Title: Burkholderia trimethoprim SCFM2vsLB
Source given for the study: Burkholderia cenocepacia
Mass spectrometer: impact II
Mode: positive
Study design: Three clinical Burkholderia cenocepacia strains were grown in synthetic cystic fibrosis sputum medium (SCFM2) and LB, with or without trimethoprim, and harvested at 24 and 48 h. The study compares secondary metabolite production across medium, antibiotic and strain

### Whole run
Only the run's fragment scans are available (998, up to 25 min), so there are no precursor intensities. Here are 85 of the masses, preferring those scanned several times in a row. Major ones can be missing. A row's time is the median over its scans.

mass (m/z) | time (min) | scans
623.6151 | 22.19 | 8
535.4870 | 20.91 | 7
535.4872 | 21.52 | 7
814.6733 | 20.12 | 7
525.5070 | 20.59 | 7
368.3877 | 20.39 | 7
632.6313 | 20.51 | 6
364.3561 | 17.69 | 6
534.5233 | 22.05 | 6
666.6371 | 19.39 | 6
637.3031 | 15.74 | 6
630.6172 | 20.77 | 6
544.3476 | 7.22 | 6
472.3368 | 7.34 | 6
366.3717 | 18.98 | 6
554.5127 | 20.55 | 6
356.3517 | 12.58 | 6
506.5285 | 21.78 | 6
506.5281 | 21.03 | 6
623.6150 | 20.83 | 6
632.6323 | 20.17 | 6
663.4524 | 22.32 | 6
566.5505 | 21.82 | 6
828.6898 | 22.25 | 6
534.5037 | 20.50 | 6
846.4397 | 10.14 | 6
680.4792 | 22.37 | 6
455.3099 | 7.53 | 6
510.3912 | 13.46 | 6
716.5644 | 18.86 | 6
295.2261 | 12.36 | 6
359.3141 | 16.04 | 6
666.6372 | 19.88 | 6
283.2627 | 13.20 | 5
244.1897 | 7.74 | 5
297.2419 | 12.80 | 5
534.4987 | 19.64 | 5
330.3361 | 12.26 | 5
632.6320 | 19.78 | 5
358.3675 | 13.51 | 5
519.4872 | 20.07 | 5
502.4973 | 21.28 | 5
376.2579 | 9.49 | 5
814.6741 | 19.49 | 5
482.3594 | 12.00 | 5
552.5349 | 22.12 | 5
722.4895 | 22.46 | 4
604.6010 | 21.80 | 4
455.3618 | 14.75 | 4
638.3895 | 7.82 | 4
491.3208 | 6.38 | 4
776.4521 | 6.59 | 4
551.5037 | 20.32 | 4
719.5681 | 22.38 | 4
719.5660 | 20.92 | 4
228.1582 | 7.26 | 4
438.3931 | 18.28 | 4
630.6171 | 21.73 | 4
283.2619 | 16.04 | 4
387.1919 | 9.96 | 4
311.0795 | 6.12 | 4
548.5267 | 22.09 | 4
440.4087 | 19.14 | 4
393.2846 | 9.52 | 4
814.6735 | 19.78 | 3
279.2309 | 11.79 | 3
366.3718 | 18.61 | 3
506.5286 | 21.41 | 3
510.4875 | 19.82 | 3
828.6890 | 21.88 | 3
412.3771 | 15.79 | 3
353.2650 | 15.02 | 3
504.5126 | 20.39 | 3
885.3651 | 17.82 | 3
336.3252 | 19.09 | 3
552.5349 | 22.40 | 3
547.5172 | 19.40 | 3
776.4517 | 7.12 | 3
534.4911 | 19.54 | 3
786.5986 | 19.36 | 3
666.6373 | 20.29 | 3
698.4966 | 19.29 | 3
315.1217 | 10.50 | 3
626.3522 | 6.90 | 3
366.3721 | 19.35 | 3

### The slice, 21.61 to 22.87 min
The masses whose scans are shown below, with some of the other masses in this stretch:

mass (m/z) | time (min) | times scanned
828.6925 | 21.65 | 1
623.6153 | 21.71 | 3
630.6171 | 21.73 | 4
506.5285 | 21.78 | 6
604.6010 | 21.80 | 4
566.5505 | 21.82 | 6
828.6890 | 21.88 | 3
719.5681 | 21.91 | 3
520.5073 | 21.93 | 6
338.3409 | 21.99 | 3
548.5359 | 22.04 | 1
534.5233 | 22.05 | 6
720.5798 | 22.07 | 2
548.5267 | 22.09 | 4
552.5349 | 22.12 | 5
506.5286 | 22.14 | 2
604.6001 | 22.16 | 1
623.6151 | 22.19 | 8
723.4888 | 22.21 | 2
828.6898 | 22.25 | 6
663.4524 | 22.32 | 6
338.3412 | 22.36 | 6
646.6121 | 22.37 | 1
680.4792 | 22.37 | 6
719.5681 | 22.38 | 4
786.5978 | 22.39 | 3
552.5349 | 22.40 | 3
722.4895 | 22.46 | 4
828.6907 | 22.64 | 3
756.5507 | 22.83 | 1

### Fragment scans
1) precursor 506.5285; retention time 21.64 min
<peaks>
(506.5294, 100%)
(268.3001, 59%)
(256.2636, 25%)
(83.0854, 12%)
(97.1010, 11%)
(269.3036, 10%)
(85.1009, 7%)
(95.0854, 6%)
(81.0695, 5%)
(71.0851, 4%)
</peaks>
Tentatively N-[(Z)-octadec-9-enyl]hexadecanamide, CCCCCCCCC=CCCCCCCCCNC(=O)CCCCCCCCCCCCCCC or a related isomer (C34H67NO, [M+H]+). Confidence 0.51.
Assigned peaks:
  m/z 71.0851 C5H11+
  m/z 81.0695 C6H9+
  m/z 83.0854 C6H11+
  m/z 85.1009 C6H13+
  m/z 95.0854 C7H11+
  m/z 97.1010 C7H13+
  m/z 256.2636 C16H34NO+
  m/z 268.3001 C18H38N+
  m/z 506.5294 C34H68NO+ (precursor)

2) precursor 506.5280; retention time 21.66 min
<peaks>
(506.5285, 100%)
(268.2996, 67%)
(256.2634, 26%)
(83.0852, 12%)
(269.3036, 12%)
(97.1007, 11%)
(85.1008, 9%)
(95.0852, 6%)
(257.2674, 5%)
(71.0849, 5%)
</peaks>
Tentatively N-[(Z)-octadec-9-enyl]hexadecanamide, CCCCCCCCC=CCCCCCCCCNC(=O)CCCCCCCCCCCCCCC or a related isomer (C34H67NO, [M+H]+). Confidence 0.51. Likely class: Fatty Acyls.
Assigned peaks:
  m/z 71.0849 C5H11+
  m/z 83.0852 C6H11+
  m/z 85.1008 C6H13+
  m/z 95.0852 C7H11+
  m/z 97.1007 C7H13+
  m/z 256.2634 C16H34NO+
  m/z 268.2996 C18H38N+
  m/z 506.5285 C34H68NO+ (precursor)

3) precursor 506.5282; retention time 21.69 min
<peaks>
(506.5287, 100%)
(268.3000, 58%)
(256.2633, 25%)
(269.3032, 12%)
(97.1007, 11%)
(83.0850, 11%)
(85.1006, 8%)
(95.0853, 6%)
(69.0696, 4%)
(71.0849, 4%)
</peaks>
Tentatively N-[(Z)-octadec-9-enyl]hexadecanamide, CCCCCCCCC=CCCCCCCCCNC(=O)CCCCCCCCCCCCCCC or a related isomer (C34H67NO, [M+H]+). Confidence 0.51. Likely class: Fatty Acyls.
Assigned peaks:
  m/z 69.0696 C5H9+
  m/z 71.0849 C5H11+
  m/z 83.0850 C6H11+
  m/z 85.1006 C6H13+
  m/z 95.0853 C7H11+
  m/z 97.1007 C7H13+
  m/z 256.2633 C16H34NO+
  m/z 268.3000 C18H38N+
  m/z 506.5287 C34H68NO+ (precursor)

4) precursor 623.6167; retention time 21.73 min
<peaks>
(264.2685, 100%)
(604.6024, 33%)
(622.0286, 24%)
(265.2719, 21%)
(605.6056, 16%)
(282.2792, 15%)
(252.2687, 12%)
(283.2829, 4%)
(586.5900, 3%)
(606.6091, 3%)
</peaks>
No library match. Ranked ion formulas (unconfirmed): C38H79N4O2+ 0.08.

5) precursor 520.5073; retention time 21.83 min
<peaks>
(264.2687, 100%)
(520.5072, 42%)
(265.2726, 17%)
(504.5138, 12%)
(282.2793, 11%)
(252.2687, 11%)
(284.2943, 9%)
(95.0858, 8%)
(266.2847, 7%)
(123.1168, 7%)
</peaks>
Composition C34H66NO2+; not identified further. Confidence 1.00. Likely class: Sphingolipids.
Assigned peaks:
  m/z 95.0858 C7H11+
  m/z 123.1168 C9H15+
  m/z 252.2687 C17H34N+
  m/z 264.2687 C18H34N+
  m/z 266.2847 C18H36N+
  m/z 282.2793 C18H36NO+
  m/z 284.2943 C18H38NO+
  m/z 520.5072 C34H66NO2+ (precursor)

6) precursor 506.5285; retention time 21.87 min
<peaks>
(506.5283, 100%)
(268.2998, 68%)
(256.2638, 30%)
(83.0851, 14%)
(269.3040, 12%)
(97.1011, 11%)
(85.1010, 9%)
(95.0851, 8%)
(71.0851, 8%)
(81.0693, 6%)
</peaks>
Tentatively N-[(Z)-octadec-9-enyl]hexadecanamide, CCCCCCCCC=CCCCCCCCCNC(=O)CCCCCCCCCCCCCCC or a related isomer (C34H67NO, [M+H]+). Confidence 0.50. Likely class: Fatty Acyls.
Assigned peaks:
  m/z 71.0851 C5H11+
  m/z 81.0693 C6H9+
  m/z 83.0851 C6H11+
  m/z 85.1010 C6H13+
  m/z 95.0851 C7H11+
  m/z 97.1011 C7H13+
  m/z 256.2638 C16H34NO+
  m/z 268.2998 C18H38N+
  m/z 506.5283 C34H68NO+ (precursor)

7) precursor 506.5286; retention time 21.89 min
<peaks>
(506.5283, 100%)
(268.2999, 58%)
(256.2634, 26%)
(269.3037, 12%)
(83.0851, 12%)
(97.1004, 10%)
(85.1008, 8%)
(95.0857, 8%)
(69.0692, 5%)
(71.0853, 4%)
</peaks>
Tentatively N-[(Z)-octadec-9-enyl]hexadecanamide, CCCCCCCCC=CCCCCCCCCNC(=O)CCCCCCCCCCCCCCC or a related isomer (C34H67NO, [M+H]+). Confidence 0.51.
Assigned peaks:
  m/z 69.0692 C5H9+
  m/z 71.0853 C5H11+
  m/z 83.0851 C6H11+
  m/z 85.1008 C6H13+
  m/z 95.0857 C7H11+
  m/z 97.1004 C7H13+
  m/z 256.2634 C16H34NO+
  m/z 268.2999 C18H38N+
  m/z 506.5283 C34H68NO+ (precursor)

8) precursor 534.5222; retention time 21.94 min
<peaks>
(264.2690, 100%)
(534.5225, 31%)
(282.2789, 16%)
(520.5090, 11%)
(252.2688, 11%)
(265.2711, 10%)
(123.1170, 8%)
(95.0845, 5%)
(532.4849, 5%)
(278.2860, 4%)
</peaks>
Composition C35H68NO2+; not identified further. Confidence 1.00. Likely class: Sphingolipids.
Assigned peaks:
  m/z 95.0845 C7H11+
  m/z 123.1170 C9H15+
  m/z 252.2688 C17H34N+
  m/z 264.2690 C18H34N+
  m/z 282.2789 C18H36NO+
  m/z 520.5090 C34H66NO2+
  m/z 534.5225 C35H68NO2+ (precursor)

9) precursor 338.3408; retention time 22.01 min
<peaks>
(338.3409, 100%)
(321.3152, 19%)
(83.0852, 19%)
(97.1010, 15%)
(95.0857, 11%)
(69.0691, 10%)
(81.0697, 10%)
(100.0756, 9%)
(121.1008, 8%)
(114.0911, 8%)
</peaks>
Likely formula C22H43NO ([M+H]+, ion C22H44NO+). Confidence 0.96. Likely class: Fatty Acyls.
Assigned peaks:
  m/z 69.0691 C5H9+
  m/z 81.0697 C6H9+
  m/z 83.0852 C6H11+
  m/z 95.0857 C7H11+
  m/z 97.1010 C7H13+
  m/z 100.0756 C5H10NO+
  m/z 114.0911 C6H12NO+
  m/z 121.1008 C9H13+
  m/z 321.3152 C22H41O+
  m/z 338.3409 C22H44NO+ (precursor)

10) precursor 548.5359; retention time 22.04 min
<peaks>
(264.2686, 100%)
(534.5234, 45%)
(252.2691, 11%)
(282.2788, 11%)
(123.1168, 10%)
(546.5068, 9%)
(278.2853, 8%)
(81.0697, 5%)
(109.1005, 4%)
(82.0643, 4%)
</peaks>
Lipid: Cer 18:1;O2/18:0 (C36H71NO3, [M+H-H2O]+).
Assigned peaks:
  m/z 81.0697 C6H9+
  m/z 82.0643 C5H8N+
  m/z 109.1005 C8H13+
  m/z 123.1168 C9H15+
  m/z 252.2691 C17H34N+
  m/z 264.2686 C18H34N+
  m/z 282.2788 C18H36NO+
  m/z 534.5234 C35H68NO2+

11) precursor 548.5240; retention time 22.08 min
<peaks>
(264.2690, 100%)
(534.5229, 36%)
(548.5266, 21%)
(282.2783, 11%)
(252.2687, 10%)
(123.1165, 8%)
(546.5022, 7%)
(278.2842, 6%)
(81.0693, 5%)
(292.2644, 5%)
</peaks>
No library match. No formula scored well. Low-mass fragments fit 123.1165 C9H15+, 81.0693 C6H9+.

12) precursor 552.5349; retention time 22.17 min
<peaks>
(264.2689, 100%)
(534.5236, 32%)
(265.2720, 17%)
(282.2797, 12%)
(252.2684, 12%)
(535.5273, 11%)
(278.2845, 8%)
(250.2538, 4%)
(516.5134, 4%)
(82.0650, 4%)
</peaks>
Level 3: Cer 18:1;O2/17:0 | C35H69NO3 | [M+H]+. Double-bond positions are not determined.
Assigned peaks:
  m/z 252.2684 C17H34N+
  m/z 264.2689 C18H34N+
  m/z 278.2845 C19H36N+
  m/z 282.2797 C18H36NO+
  m/z 534.5236 C35H68NO2+

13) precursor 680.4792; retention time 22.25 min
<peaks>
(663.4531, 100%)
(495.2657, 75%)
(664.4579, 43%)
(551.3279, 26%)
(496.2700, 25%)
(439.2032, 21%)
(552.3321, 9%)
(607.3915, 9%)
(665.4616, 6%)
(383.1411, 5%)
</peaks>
[M+NH4]+ of C42H63O4P, probably Tris(2,4-di-tert-butylphenyl)phosphate, CC(C)(C)c1ccc(OP(=O)(Oc2ccc(C(C)(C)C)cc2C(C)(C)C)Oc2ccc(C(C)(C)C)cc2C(C)(C)C)c(C(C)(C)C)c1. Confidence 0.78. Likely class: Organic phosphoric acids and derivatives.
Assigned peaks:
  m/z 383.1411 C22H24O4P+
  m/z 439.2032 C26H32O4P+
  m/z 495.2657 C30H40O4P+
  m/z 551.3279 C34H48O4P+
  m/z 607.3915 C38H56O4P+
  m/z 663.4531 C42H64O4P+
Possible structures for C42H63O4P [M+NH4]+ (probability):
  Tris(2,4-di-tert-butylphenyl)phosphate, CC(C)(C)c1ccc(OP(=O)(Oc2ccc(C(C)(C)C)cc2C(C)(C)C)Oc2ccc(C(C)(C)C)cc2C(C)(C)C)c(C(C)(C)C)c1 (78%)
  none of these (22%)

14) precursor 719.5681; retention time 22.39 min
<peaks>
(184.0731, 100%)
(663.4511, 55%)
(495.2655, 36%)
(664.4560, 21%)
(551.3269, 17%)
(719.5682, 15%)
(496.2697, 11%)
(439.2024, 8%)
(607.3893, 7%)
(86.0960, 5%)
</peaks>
Likely formula C39H79N2O7P ([M+H]+, ion C39H80N2O7P+). Some main peaks are unassigned, so the spectrum may be mixed.

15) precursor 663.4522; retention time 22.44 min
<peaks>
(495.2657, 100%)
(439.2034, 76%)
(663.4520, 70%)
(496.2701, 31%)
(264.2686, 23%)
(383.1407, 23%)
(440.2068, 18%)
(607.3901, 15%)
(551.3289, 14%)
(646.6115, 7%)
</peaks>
Appears at about the same time as scan 13, and the two masses fit one molecule, C42H63O4P, as [M+NH4]+ there and [M+H]+ here. [M+H]+ of C42H63O4P, probably Tris(2,4-di-tert-butylphenyl)phosphate, CC(C)(C)c1ccc(OP(=O)(Oc2ccc(C(C)(C)C)cc2C(C)(C)C)Oc2ccc(C(C)(C)C)cc2C(C)(C)C)c(C(C)(C)C)c1. Confidence 0.82. Likely class: Organic phosphoric acids and derivatives.
Assigned peaks:
  m/z 383.1407 C22H24O4P+
  m/z 439.2034 C26H32O4P+
  m/z 495.2657 C30H40O4P+
  m/z 551.3289 C34H48O4P+
  m/z 607.3901 C38H56O4P+
  m/z 663.4520 C42H64O4P+ (precursor)
Possible structures for C42H63O4P [M+H]+ (probability):
  Tris(2,4-di-tert-butylphenyl)phosphate, CC(C)(C)c1ccc(OP(=O)(Oc2ccc(C(C)(C)C)cc2C(C)(C)C)Oc2ccc(C(C)(C)C)cc2C(C)(C)C)c(C(C)(C)C)c1 (82%)
  none of these (18%)

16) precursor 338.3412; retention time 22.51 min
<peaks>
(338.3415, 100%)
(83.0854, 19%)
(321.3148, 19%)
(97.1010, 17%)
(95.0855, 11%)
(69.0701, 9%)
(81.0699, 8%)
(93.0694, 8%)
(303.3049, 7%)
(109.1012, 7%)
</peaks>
Likely formula C22H43NO ([M+H]+, ion C22H44NO+). Confidence 0.95.
Assigned peaks:
  m/z 69.0701 C5H9+
  m/z 81.0699 C6H9+
  m/z 83.0854 C6H11+
  m/z 93.0694 C7H9+
  m/z 95.0855 C7H11+
  m/z 97.1010 C7H13+
  m/z 109.1012 C8H13+
  m/z 303.3049 C22H39+
  m/z 321.3148 C22H41O+
  m/z 338.3415 C22H44NO+ (precursor)

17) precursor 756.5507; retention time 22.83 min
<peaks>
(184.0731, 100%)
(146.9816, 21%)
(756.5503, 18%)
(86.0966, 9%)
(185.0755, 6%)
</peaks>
Likely formula C42H78NO8P ([M+H]+, ion C42H79NO8P+). Confidence 0.88. Likely class: Glycerophospholipids.
Assigned peaks:
  m/z 86.0966 C5H12N+
  m/z 184.0731 C5H15NO4P+
  m/z 756.5503 C42H79NO8P+ (precursor)

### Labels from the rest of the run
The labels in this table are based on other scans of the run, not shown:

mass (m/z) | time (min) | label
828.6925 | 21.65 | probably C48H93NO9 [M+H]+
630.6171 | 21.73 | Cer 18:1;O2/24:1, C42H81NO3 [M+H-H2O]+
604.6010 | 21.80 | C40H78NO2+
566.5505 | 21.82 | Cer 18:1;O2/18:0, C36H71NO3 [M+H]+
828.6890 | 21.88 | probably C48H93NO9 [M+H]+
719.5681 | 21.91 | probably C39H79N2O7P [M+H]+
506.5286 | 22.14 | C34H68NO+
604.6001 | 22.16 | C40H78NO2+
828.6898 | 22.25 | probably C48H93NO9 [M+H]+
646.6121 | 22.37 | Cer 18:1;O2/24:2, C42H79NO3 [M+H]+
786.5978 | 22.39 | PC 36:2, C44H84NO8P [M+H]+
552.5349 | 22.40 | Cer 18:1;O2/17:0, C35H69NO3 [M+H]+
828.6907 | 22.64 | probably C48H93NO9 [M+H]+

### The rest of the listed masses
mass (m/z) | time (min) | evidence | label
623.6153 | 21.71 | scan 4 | unknown
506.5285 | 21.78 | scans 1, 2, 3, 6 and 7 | tentatively N-[(Z)-octadec-9-enyl]hexadecanamide or an isomer, C34H67NO [M+H]+
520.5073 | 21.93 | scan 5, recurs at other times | C34H66NO2+ (perhaps background, or a peak's tail)
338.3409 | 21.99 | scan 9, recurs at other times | probably C22H43NO [M+H]+ (perhaps background, or a peak's tail)
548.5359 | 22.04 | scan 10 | Cer 18:1;O2/18:0, C36H71NO3 [M+H-H2O]+
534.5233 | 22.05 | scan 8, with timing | probably [M+H-H2O]+ of the molecule that gives 552.5349 (Cer 18:1;O2/17:0)
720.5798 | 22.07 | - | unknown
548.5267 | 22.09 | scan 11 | unknown
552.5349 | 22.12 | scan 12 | Cer 18:1;O2/17:0, C35H69NO3 [M+H]+
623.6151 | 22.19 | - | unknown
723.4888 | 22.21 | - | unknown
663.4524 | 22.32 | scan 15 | likely Tris(2,4-di-tert-butylphenyl)phosphate, C42H63O4P [M+H]+, usually a lab contaminant
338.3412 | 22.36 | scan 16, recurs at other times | probably C22H43NO [M+H]+ (perhaps background, or a peak's tail)
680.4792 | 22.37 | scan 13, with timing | probably [M+NH4]+ of the molecule that gives 663.4524 (likely Tris(2,4-di-tert-butylphenyl)phosphate), usually a lab contaminant
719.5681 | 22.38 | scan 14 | probably C39H79N2O7P [M+H]+ (the spectrum may be mixed)
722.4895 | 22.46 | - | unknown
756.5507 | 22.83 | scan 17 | probably C42H78NO8P [M+H]+

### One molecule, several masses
- At 22.12 min, 2 masses probably come from one molecule, Cer 18:1;O2/17:0 (C35H69NO3): 552.5349 [M+H]+ and 534.5233 [M+H-H2O]+.
- At 22.32 min, 2 masses probably come from one molecule, likely Tris(2,4-di-tert-butylphenyl)phosphate (C42H63O4P), usually a lab contaminant: 663.4524 [M+H]+ and 680.4792 [M+NH4]+.